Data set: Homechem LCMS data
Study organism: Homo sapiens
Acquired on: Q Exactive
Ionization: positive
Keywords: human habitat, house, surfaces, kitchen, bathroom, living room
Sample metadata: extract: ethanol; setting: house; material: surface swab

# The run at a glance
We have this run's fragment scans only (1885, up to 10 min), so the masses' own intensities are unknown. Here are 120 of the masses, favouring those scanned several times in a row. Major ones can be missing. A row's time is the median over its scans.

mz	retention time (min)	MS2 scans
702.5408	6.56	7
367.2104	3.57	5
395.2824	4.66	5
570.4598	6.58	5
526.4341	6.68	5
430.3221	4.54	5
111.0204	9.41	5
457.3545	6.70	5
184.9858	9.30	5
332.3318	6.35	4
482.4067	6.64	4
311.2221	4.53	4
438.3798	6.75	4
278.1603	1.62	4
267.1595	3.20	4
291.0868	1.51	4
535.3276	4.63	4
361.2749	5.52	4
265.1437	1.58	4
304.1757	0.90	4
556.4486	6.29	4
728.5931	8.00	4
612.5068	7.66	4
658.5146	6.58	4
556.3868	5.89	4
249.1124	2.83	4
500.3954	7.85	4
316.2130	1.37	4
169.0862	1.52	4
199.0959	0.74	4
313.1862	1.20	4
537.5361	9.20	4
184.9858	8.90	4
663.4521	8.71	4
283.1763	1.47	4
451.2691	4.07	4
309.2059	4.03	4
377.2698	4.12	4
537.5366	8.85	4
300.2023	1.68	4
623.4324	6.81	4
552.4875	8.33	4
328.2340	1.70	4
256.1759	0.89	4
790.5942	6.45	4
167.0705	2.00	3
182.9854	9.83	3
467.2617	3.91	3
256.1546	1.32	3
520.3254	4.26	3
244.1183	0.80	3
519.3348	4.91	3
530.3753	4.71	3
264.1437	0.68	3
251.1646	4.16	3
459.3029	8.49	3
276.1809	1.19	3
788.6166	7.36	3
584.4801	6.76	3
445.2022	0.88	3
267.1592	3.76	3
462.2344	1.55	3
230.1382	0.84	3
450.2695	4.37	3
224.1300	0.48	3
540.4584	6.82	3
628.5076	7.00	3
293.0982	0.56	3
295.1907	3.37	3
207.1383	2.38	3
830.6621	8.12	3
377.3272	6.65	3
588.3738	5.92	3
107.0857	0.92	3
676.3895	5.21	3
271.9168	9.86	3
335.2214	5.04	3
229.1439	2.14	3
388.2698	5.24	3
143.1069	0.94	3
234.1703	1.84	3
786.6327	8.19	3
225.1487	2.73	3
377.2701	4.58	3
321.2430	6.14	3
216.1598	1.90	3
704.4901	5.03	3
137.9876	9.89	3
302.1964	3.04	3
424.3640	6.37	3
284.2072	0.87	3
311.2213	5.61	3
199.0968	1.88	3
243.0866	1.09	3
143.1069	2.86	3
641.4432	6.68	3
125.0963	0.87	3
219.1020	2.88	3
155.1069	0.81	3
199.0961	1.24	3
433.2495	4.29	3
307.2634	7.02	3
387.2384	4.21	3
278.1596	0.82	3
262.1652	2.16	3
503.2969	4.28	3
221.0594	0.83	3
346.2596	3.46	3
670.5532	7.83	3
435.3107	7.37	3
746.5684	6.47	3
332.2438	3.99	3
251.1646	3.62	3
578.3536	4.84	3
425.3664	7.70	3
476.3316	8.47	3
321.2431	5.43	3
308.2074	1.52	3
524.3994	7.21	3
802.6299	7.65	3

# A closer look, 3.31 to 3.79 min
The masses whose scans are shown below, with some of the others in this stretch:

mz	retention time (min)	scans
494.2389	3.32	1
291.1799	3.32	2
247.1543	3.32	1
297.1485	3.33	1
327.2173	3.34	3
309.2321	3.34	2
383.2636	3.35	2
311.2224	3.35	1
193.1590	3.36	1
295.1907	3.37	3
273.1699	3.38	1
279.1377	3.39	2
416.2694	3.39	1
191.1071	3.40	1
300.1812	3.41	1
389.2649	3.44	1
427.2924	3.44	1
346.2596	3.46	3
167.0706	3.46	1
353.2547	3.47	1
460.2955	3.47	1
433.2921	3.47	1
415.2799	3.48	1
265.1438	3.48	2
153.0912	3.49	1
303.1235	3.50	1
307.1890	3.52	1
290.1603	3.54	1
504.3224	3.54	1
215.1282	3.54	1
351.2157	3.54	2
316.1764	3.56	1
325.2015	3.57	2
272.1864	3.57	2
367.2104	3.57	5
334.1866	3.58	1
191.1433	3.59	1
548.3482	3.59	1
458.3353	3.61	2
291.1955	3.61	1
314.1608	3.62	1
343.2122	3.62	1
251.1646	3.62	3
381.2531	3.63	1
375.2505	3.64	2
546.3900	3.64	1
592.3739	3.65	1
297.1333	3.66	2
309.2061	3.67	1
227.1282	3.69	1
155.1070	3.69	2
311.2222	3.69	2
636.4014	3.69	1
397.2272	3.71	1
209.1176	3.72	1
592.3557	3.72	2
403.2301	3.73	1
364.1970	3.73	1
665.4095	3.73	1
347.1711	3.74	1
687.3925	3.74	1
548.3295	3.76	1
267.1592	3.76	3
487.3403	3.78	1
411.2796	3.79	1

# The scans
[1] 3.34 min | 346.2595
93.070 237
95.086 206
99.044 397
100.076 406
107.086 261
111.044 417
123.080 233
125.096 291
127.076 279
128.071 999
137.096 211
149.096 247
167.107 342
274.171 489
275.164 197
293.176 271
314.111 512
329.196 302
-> Likely formula C18H35NO5 ([M+H]+, ion C18H36NO5+). This scan alone may not settle the call.
Assigned peaks: 93.070 C7H9+; 95.086 C7H11+; 99.044 C5H7O2+; 100.076 C5H10NO+; 107.086 C8H11+; 111.044 C6H7O2+; 123.080 C8H11O+; 125.096 C8H13O+; 127.076 C7H11O2+; 128.071 C6H10NO2+; 137.096 C9H13O+; 149.096 C10H13O+; 167.107 C10H15O2+

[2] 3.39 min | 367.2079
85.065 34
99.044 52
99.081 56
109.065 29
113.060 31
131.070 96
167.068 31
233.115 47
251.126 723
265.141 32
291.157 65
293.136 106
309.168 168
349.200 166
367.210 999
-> Tentative composition C18H32NaO6+.
Assigned peaks: 85.065 C5H9O+; 99.044 C5H7O2+; 99.081 C6H11O+; 109.065 C7H9O+; 113.060 C6H9O2+; 131.070 C6H11O3+; 167.068 C7H12NaO3+; 233.115 C12H18NaO3+ loss of C6H14O3; 251.126 C12H20NaO4+ loss of C6H12O2; 265.141 C13H22NaO4+ loss of C5H10O2; 291.157 C15H24NaO4+ loss of C3H8O2; 293.136 C14H22NaO5+ loss of C4H10O; 309.168 C15H26NaO5+ loss of C3H6O; 349.200 C18H30NaO5+ loss of H2O; 367.210 C18H32NaO6+ (precursor)

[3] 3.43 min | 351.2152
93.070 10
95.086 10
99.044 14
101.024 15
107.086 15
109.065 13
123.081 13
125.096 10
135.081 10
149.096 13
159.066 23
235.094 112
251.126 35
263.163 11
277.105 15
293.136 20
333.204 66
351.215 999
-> Likely formula C18H32O5 ([M+Na]+, ion C18H32NaO5+). This scan alone may not settle the call.
Assigned peaks: 93.070 C7H9+; 95.086 C7H11+; 99.044 C5H7O2+; 101.024 C4H5O3+; 107.086 C8H11+; 109.065 C7H9O+; 123.081 C8H11O+; 125.096 C8H13O+; 135.081 C9H11O+; 149.096 C10H13O+; 159.066 C7H11O4+ loss of C11H21NaO; 235.094 C11H16NaO4+ loss of C7H16O; 251.126 C12H20NaO4+ loss of C6H12O; 263.163 C14H24NaO3+ loss of C4H8O2; 293.136 C14H22NaO5+ loss of C4H10; 333.204 C18H30NaO4+ loss of H2O; 351.215 C18H32NaO5+ (precursor)

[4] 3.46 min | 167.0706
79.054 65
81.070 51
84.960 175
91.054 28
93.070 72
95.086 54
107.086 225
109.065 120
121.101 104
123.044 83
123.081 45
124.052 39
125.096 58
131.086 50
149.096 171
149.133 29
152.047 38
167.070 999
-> Likely formula C9H10O3 ([M+H]+, ion C9H11O3+).
Assigned peaks: 79.054 C6H7+ loss of C3H4O3; 81.070 C6H9+ loss of C3H2O3; 91.054 C7H7+ loss of C2H4O3; 93.070 C7H9+ loss of C2H2O3; 95.086 C7H11+ loss of C2O3; 109.065 C7H9O+ loss of C2H2O2; 123.044 C7H7O2+ loss of C2H4O; 123.081 C8H11O+ loss of CO2; 124.052 C7H8O2+•; 152.047 C8H8O3+•; 167.070 C9H11O3+ (precursor)

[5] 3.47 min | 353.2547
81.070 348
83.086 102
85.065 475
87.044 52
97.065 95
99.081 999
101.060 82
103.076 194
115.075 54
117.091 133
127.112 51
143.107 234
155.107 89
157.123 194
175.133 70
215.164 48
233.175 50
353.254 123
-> Likely formula C17H36O7 ([M+H]+, ion C17H37O7+). This scan alone may not settle the call.
Assigned peaks: 81.070 C6H9+; 83.086 C6H11+; 85.065 C5H9O+; 87.044 C4H7O2+; 97.065 C6H9O+; 99.081 C6H11O+; 101.060 C5H9O2+; 103.076 C5H11O2+; 115.075 C6H11O2+; 117.091 C6H13O2+; 127.112 C8H15O+; 143.107 C8H15O2+; 155.107 C9H15O2+; 157.123 C9H17O2+; 175.133 C9H19O3+ loss of C8H18O4; 233.175 C12H25O4+ loss of C5H12O3; 353.254 C17H37O7+ (precursor)
Candidates for C17H36O7 [M+H]+, with the chance of each: CC(O)COC(C)COC(C)COC(C)COC(C)COCCO (in silico), p=5%; CC(CO)OCC(C)OCC(C)OCC(C)OCC(C)OCCO (in silico), p=5%; not listed, p=90%

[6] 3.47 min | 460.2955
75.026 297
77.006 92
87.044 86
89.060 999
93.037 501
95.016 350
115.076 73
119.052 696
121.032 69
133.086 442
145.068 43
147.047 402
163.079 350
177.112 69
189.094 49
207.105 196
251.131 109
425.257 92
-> Fragments with one fitting formula: 133.086 C6H13O3+, 115.076 C6H11O2+, 89.060 C4H9O2+, 87.044 C4H7O2+. Formula: undetermined. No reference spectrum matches.

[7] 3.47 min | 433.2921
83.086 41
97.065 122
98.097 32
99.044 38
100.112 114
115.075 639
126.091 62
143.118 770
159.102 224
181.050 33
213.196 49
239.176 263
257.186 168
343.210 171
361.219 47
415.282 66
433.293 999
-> Ranked ion formulas (unconfirmed): C21H41N2O7+, score 0.85. The first would be C21H40N2O7 as [M+H]+. Assuming C21H41N2O7+: assigned ions: 415.282 C21H39N2O6+, 257.186 C13H25N2O3+, 239.176 C13H23N2O2+, 213.196 C12H25N2O+, 181.050 C9H9O4+, 159.102 C8H15O3+, 143.118 C7H15N2O+, 126.091 C7H12NO+, 115.075 C6H11O2+, 100.112 C6H14N+, 99.044 C5H7O2+, 98.097 C6H12N+, 97.065 C6H9O+, 83.086 C6H11+. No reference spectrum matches.

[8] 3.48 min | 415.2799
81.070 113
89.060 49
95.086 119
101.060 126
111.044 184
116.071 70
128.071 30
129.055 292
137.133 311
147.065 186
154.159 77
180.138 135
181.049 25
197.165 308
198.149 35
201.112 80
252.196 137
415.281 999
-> Fragments with one fitting formula: 154.159 C10H20N+, 147.065 C6H11O4+, 137.133 C10H17+, 129.055 C6H9O3+, 128.071 C6H10NO2+, 116.071 C5H10NO2+, 111.044 C6H7O2+, 101.060 C5H9O2+, 95.086 C7H11+, 89.060 C4H9O2+, 81.070 C6H9+. Ranked ion formulas (unconfirmed): C21H39N2O6+, score 0.31. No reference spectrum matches.

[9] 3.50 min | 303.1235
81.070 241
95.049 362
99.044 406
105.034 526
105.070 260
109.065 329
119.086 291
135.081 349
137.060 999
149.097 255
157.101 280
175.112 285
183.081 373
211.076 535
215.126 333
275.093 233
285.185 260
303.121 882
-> Precursor loses C2H4 to 275.093. Ranked ion formulas (unconfirmed): C17H19O5+, score 0.76. Assuming C17H19O5+: assigned product ions: 211.076 C14H11O2+, 183.081 C13H11O+, 175.112 C12H15O+, 157.101 C12H13+, 149.097 C10H13O+, 137.060 C8H9O2+, 135.081 C9H11O+, 119.086 C9H11+, 109.065 C7H9O+, 105.070 C8H9+, 105.034 C7H5O+, 99.044 C5H7O2+, 95.049 C6H7O+, 81.070 C6H9+. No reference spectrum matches.

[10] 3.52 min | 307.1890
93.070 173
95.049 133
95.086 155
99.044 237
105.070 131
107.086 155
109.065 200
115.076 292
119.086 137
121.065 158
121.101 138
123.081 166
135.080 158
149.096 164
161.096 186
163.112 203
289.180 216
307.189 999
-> Fragments with one fitting formula: 163.112 C11H15O+, 149.096 C10H13O+, 135.080 C9H11O+, 123.081 C8H11O+, 121.101 C9H13+, 121.065 C8H9O+, 119.086 C9H11+, 115.076 C6H11O2+, 109.065 C7H9O+, 107.086 C8H11+, 105.070 C8H9+, 99.044 C5H7O2+, 95.086 C7H11+, 95.049 C6H7O+, 93.070 C7H9+. Formula: undetermined. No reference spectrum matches.

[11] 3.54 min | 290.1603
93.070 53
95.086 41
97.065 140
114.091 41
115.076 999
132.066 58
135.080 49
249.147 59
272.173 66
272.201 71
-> Tentative composition C13H24NO6+.
Assigned peaks: 93.070 C7H9+ loss of C6H15NO6; 95.086 C7H11+ loss of C6H13NO6; 97.065 C6H9O+ loss of C7H15NO5; 114.091 C6H12NO+ loss of C7H12O5; 115.076 C6H11O2+ loss of C7H13NO4; 132.066 C5H10NO3+ loss of C8H14O3; 135.080 C9H11O+

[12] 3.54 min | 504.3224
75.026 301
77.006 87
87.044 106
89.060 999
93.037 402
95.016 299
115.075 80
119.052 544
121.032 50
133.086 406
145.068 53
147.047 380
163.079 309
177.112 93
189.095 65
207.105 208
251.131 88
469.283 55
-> Fragments with one fitting formula: 133.086 C6H13O3+, 115.075 C6H11O2+, 89.060 C4H9O2+, 87.044 C4H7O2+. Formula: undetermined. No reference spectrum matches.

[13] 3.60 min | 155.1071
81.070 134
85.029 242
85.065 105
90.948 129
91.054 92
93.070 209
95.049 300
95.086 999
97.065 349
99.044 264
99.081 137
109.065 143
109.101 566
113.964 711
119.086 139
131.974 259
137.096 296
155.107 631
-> Likely formula C9H14O2 ([M+H]+, ion C9H15O2+).
Assigned peaks: 81.070 C6H9+ loss of C3H6O2; 85.029 C4H5O2+ loss of C5H10; 85.065 C5H9O+ loss of C4H6O; 91.054 C7H7+; 93.070 C7H9+ loss of C2H6O2; 95.049 C6H7O+ loss of C3H8O; 95.086 C7H11+ loss of C2H4O2; 97.065 C6H9O+ loss of C3H6O; 99.044 C5H7O2+ loss of C4H8; 99.081 C6H11O+ loss of C3H4O; 109.065 C7H9O+ loss of C2H6O; 109.101 C8H13+ loss of CH2O2; 119.086 C9H11+ loss of 2 H2O; 137.096 C9H13O+ loss of H2O; 155.107 C9H15O2+ (precursor)
Candidates for C9H14O2 [M+H]+, with the chance of each: 4-Oxo-2-nonenal, CCCCCC(=O)C=CC=O, p=8%; 5-pentyl-3H-furan-2-one, CCCCCC1=CCC(=O)O1, p=8%; 2-propan-2-ylcyclohexane-1,4-dione, CC(C)C1CC(=O)CCC1=O, p=3%; not listed, p=81%

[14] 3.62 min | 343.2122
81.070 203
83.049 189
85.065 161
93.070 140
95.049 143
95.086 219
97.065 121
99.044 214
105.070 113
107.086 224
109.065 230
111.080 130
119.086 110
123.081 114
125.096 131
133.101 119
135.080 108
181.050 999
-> Tentative composition C18H31O6+.
Assigned peaks: 81.070 C6H9+; 83.049 C5H7O+; 85.065 C5H9O+; 93.070 C7H9+; 95.049 C6H7O+; 95.086 C7H11+; 97.065 C6H9O+; 99.044 C5H7O2+; 105.070 C8H9+; 107.086 C8H11+; 109.065 C7H9O+; 111.080 C7H11O+; 119.086 C9H11+; 123.081 C8H11O+; 125.096 C8H13O+; 133.101 C10H13+; 135.080 C9H11O+; 181.050 C9H9O4+

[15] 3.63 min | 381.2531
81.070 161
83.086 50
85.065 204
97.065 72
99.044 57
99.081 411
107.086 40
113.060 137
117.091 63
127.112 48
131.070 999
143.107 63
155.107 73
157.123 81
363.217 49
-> Fragments with one fitting formula: 157.123 C9H17O2+, 155.107 C9H15O2+, 143.107 C8H15O2+, 131.070 C6H11O3+, 117.091 C6H13O2+, 113.060 C6H9O2+, 99.081 C6H11O+, 99.044 C5H7O2+, 97.065 C6H9O+, 85.065 C5H9O+, 83.086 C6H11+, 81.070 C6H9+. Formula: undetermined. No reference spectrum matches.

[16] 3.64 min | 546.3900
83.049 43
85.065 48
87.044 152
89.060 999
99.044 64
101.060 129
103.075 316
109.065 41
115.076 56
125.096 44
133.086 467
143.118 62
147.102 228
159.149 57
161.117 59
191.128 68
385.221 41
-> Fragments with one fitting formula: 161.117 C8H17O3+, 159.149 C8H19N2O+, 147.102 C7H15O3+, 143.118 C7H15N2O+, 133.086 C6H13O3+, 115.076 C6H11O2+, 103.075 C5H11O2+, 101.060 C5H9O2+, 99.044 C5H7O2+, 89.060 C4H9O2+, 87.044 C4H7O2+. Formula: undetermined. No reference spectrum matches.

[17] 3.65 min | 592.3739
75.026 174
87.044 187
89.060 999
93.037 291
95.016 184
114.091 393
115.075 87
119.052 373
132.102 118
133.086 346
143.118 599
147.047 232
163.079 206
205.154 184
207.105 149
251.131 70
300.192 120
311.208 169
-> Fragments with one fitting formula: 143.118 C7H15N2O+, 133.086 C6H13O3+, 132.102 C6H14NO2+, 115.075 C6H11O2+, 114.091 C6H12NO+, 89.060 C4H9O2+, 87.044 C4H7O2+. Formula: undetermined. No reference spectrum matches.

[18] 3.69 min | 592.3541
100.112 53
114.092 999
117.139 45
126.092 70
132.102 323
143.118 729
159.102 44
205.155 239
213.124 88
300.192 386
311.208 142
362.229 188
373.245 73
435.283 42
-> Fragments with one fitting formula: 143.118 C7H15N2O+, 132.102 C6H14NO2+, 126.092 C7H12NO+, 114.092 C6H12NO+, 100.112 C6H14N+. Formula: undetermined. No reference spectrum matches.

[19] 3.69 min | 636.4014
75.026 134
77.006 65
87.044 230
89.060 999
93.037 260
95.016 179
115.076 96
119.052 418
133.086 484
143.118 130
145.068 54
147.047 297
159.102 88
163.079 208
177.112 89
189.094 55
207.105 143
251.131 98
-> Fragments with one fitting formula: 159.102 C8H15O3+, 143.118 C7H15N2O+, 133.086 C6H13O3+, 115.076 C6H11O2+, 89.060 C4H9O2+, 87.044 C4H7O2+. Formula: undetermined. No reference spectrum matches.

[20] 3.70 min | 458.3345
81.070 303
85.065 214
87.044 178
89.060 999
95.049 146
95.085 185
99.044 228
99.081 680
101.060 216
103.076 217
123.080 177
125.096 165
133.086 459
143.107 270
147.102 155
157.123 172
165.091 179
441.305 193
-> Likely formula C21H44O9 ([M+NH4]+, ion C21H48NO9+). This scan alone may not settle the call.
Assigned peaks: 81.070 C6H9+; 85.065 C5H9O+; 87.044 C4H7O2+; 89.060 C4H9O2+; 95.049 C6H7O+; 95.085 C7H11+; 99.044 C5H7O2+; 99.081 C6H11O+; 101.060 C5H9O2+; 103.076 C5H11O2+; 123.080 C8H11O+; 125.096 C8H13O+; 133.086 C6H13O3+; 143.107 C8H15O2+; 147.102 C7H15O3+; 157.123 C9H17O2+; 165.091 C10H13O2+; 441.305 C21H45O9+ loss of NH3

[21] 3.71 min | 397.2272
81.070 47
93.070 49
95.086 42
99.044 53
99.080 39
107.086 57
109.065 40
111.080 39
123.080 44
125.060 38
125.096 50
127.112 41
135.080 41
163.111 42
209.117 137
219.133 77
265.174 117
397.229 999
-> Fragments with one fitting formula: 135.080 C9H11O+, 127.112 C8H15O+, 125.096 C8H13O+, 125.060 C7H9O2+, 123.080 C8H11O+, 111.080 C7H11O+, 109.065 C7H9O+, 107.086 C8H11+, 99.080 C6H11O+, 99.044 C5H7O2+, 95.086 C7H11+, 93.070 C7H9+, 81.070 C6H9+. Formula: undetermined. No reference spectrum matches.

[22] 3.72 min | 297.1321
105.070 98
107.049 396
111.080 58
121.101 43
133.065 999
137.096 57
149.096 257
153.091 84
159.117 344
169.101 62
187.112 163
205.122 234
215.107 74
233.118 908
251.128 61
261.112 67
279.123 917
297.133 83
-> Likely formula C15H20O6 ([M+H]+, ion C15H21O6+).
Assigned peaks: 105.070 C8H9+ loss of C7H12O6; 107.049 C7H7O+ loss of C8H14O5; 111.080 C7H11O+ loss of C8H10O5; 121.101 C9H13+ loss of C6H8O6; 133.065 C9H9O+ loss of C6H12O5; 137.096 C9H13O+ loss of C6H8O5; 149.096 C10H13O+ loss of C5H8O5; 153.091 C9H13O2+ loss of C6H8O4; 159.117 C12H15+ loss of C3H6O6; 169.101 C13H13+; 187.112 C13H15O+ loss of C2H6O5; 205.122 C13H17O2+ loss of C2H4O4; 215.107 C14H15O2+; 233.118 C14H17O3+ loss of CH2O2 + H2O; 251.128 C14H19O4+ loss of CH2O2; 261.112 C15H17O4+ loss of 2 H2O; 279.123 C15H19O5+ loss of H2O; 297.133 C15H21O6+ (precursor)

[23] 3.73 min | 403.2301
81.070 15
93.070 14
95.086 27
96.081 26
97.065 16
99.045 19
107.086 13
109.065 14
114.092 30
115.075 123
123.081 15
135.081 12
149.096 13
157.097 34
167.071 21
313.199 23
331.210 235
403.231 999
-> Fragments with one fitting formula: 167.071 C9H11O3+, 157.097 C7H13N2O2+, 149.096 C10H13O+, 135.081 C9H11O+, 123.081 C8H11O+, 115.075 C6H11O2+, 114.092 C6H12NO+, 109.065 C7H9O+, 107.086 C8H11+, 99.045 C5H7O2+, 97.065 C6H9O+, 96.081 C6H10N+, 95.086 C7H11+, 93.070 C7H9+, 81.070 C6H9+. Ranked ion formulas (unconfirmed): C16H31N6O6+, score 0.32. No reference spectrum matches.

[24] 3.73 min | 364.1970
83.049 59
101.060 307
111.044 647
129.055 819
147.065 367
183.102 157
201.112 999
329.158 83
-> [M+NH4]+ of C16H26O8; best candidate, uncertain: 6-[4-(5-carboxypentanoyloxy)butoxy]-6-oxohexanoic acid, O=C(O)CCCCC(=O)OCCCCOC(=O)CCCCC(=O)O. Likely class: Carboxylic acids and derivatives.
Assigned peaks: 83.049 C5H7O+; 101.060 C5H9O2+; 111.044 C6H7O2+; 129.055 C6H9O3+; 147.065 C6H11O4+; 183.102 C10H15O3+ loss of C6H15NO5; 201.112 C10H17O4+ loss of C6H13NO4
Candidates for C16H26O8 [M+NH4]+, with the chance of each: 6-[4-(5-carboxypentanoyloxy)butoxy]-6-oxohexanoic acid, O=C(O)CCCCC(=O)OCCCCOC(=O)CCCCC(=O)O, p=63%; 6-[3-(5-carboxypentanoyloxy)butoxy]-6-oxohexanoic acid, CC(CCOC(=O)CCCCC(=O)O)OC(=O)CCCCC(=O)O, p=15%; not listed, p=22%

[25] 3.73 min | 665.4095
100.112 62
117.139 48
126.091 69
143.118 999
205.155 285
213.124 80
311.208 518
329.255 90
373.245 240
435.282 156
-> Tentative composition C29H57N6O11+.
Assigned peaks: 100.112 C6H14N+; 117.139 C6H17N2+; 126.091 C7H12NO+; 143.118 C7H15N2O+; 205.155 C9H21N2O3+; 213.124 C10H17N2O3+; 311.208 C15H27N4O3+; 329.255 C16H33N4O3+; 373.245 C17H33N4O5+; 435.282 C19H39N4O7+

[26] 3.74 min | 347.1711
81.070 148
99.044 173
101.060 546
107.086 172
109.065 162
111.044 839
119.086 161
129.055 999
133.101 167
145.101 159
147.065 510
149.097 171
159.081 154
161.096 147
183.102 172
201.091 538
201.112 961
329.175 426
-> Elutes with scan 24, and together they fit one molecule, C16H26O8, as [M+NH4]+ there and [M+H]+ here. The ion is then C16H27O8+.
Assigned peaks: 81.070 C6H9+; 99.044 C5H7O2+; 101.060 C5H9O2+; 107.086 C8H11+; 109.065 C7H9O+; 111.044 C6H7O2+; 119.086 C9H11+; 129.055 C6H9O3+; 133.101 C10H13+; 145.101 C11H13+; 147.065 C6H11O4+; 149.097 C10H13O+ loss of C6H14O7; 159.081 C11H11O+; 161.096 C11H13O+; 183.102 C10H15O3+ loss of C6H12O5; 201.091 C13H13O2+; 201.112 C10H17O4+ loss of C6H10O4
Candidates for C16H26O8 [M+H]+, with the chance of each: 6-[4-(5-carboxypentanoyloxy)butoxy]-6-oxohexanoic acid, O=C(O)CCCCC(=O)OCCCCOC(=O)CCCCC(=O)O, p=42%; 6-[3-(5-carboxypentanoyloxy)butoxy]-6-oxohexanoic acid, CC(CCOC(=O)CCCCC(=O)O)OC(=O)CCCCC(=O)O, p=13%; CC(COC(=O)CCCCC(=O)O)COC(=O)CCCCC(=O)O, p=5%; not listed, p=40%

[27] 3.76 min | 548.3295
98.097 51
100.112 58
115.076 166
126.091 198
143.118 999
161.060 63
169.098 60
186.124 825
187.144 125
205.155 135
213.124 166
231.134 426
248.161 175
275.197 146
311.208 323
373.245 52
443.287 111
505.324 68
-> Likely formula C24H45N5O9 ([M+H]+, ion C24H46N5O9+). Likely class: Carboxylic acids and derivatives.
Assigned peaks: 98.097 C6H12N+; 100.112 C6H14N+; 115.076 C6H11O2+; 126.091 C7H12NO+; 143.118 C7H15N2O+; 161.060 C10H9O2+; 169.098 C8H13N2O2+; 186.124 C8H16N3O2+; 187.144 C9H19N2O2+; 205.155 C9H21N2O3+; 213.124 C10H17N2O3+; 231.134 C10H19N2O4+; 248.161 C10H22N3O4+; 275.197 C13H27N2O4+; 311.208 C15H27N4O3+; 373.245 C17H33N4O5+ loss of C7H13NO4; 443.287 C21H39N4O6+ loss of C3H7NO3; 505.324 C23H45N4O8+ loss of HNCO

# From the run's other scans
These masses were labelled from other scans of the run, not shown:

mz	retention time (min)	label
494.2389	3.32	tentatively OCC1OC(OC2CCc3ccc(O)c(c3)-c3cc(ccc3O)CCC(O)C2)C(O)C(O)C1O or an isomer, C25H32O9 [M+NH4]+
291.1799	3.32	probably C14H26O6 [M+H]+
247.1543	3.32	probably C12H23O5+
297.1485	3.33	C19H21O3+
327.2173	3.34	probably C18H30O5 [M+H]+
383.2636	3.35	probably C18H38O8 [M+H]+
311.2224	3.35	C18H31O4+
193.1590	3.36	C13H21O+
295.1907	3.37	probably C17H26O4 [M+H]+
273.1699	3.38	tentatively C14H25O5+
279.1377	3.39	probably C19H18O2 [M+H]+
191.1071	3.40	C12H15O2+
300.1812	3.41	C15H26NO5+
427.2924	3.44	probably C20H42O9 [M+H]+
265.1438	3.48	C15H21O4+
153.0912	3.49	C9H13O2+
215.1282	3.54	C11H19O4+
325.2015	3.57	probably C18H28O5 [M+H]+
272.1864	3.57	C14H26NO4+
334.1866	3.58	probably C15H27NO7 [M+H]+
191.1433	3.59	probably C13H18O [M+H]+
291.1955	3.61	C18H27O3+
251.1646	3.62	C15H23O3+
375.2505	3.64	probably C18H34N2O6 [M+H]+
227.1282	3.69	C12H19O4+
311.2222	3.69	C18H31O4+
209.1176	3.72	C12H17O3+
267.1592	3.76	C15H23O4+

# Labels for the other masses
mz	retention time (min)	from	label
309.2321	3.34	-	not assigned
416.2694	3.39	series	likely a PEG-type polymer or detergent, in a series with steps of C2H4O
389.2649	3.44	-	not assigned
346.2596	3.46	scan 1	probably C18H35NO5 [M+H]+
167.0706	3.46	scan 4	probably C9H10O3 [M+H]+
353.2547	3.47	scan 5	probably C17H36O7 [M+H]+
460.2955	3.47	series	likely a PEG-type polymer or detergent, in a series with steps of C2H4O
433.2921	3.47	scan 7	not assigned
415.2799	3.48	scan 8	not assigned
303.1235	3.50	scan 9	not assigned
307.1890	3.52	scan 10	not assigned
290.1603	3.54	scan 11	tentatively C13H24NO6+
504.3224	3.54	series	likely a PEG-type polymer or detergent, in a series with steps of C2H4O
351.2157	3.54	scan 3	probably C18H32O5 [M+Na]+
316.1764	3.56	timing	probably [M+H-H2O]+ of the molecule that gives 334.1866 (C15H27NO7)
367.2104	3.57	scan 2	tentatively C18H32NaO6+
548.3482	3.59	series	likely a PEG-type polymer or detergent, in a series with steps of C2H4O
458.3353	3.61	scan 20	probably C21H44O9 [M+NH4]+
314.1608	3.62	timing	probably [M+NH4]+ of the molecule that gives 297.1333 (C15H20O6)
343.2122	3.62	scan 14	tentatively C18H31O6+
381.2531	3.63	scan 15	not assigned
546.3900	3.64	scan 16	not assigned
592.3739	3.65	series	likely a PEG-type polymer or detergent, in a series with steps of C2H4O
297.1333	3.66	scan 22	probably C15H20O6 [M+H]+
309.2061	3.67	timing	probably [2M+H]+ of the molecule that gives 155.1070 (C9H14O2)
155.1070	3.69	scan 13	probably C9H14O2 [M+H]+
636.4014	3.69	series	likely a PEG-type polymer or detergent, in a series with steps of C2H4O
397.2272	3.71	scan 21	not assigned
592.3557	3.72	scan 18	not assigned
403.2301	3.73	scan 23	not assigned
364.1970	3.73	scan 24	tentatively 6-[4-(5-carboxypentanoyloxy)butoxy]-6-oxohexanoic acid, C16H26O8 [M+NH4]+, usually a lab contaminant
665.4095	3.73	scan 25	tentatively C29H57N6O11+
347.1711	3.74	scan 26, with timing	probably [M+H]+ of the molecule that gives 364.1970 (C16H26O8), usually a lab contaminant
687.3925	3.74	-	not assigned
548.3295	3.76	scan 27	probably C24H45N5O9 [M+H]+
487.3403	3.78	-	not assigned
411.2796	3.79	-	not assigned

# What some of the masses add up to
- At 3.58 min, 2 masses probably come from one molecule, C15H27NO7: 334.1866 [M+H]+ and 316.1764 [M+H-H2O]+.
- At 3.66 min, 2 masses probably come from one molecule, C15H20O6: 297.1333 [M+H]+ and 314.1608 [M+NH4]+.
- At 3.69 min, 2 masses probably come from one molecule, C9H14O2: 155.1070 [M+H]+ and 309.2061 [2M+H]+.
- At 3.73 min, 2 masses probably come from one molecule, tentatively 6-[4-(5-carboxypentanoyloxy)butoxy]-6-oxohexanoic acid (C16H26O8), usually a lab contaminant: 364.1970 [M+NH4]+ and 347.1711 [M+H]+.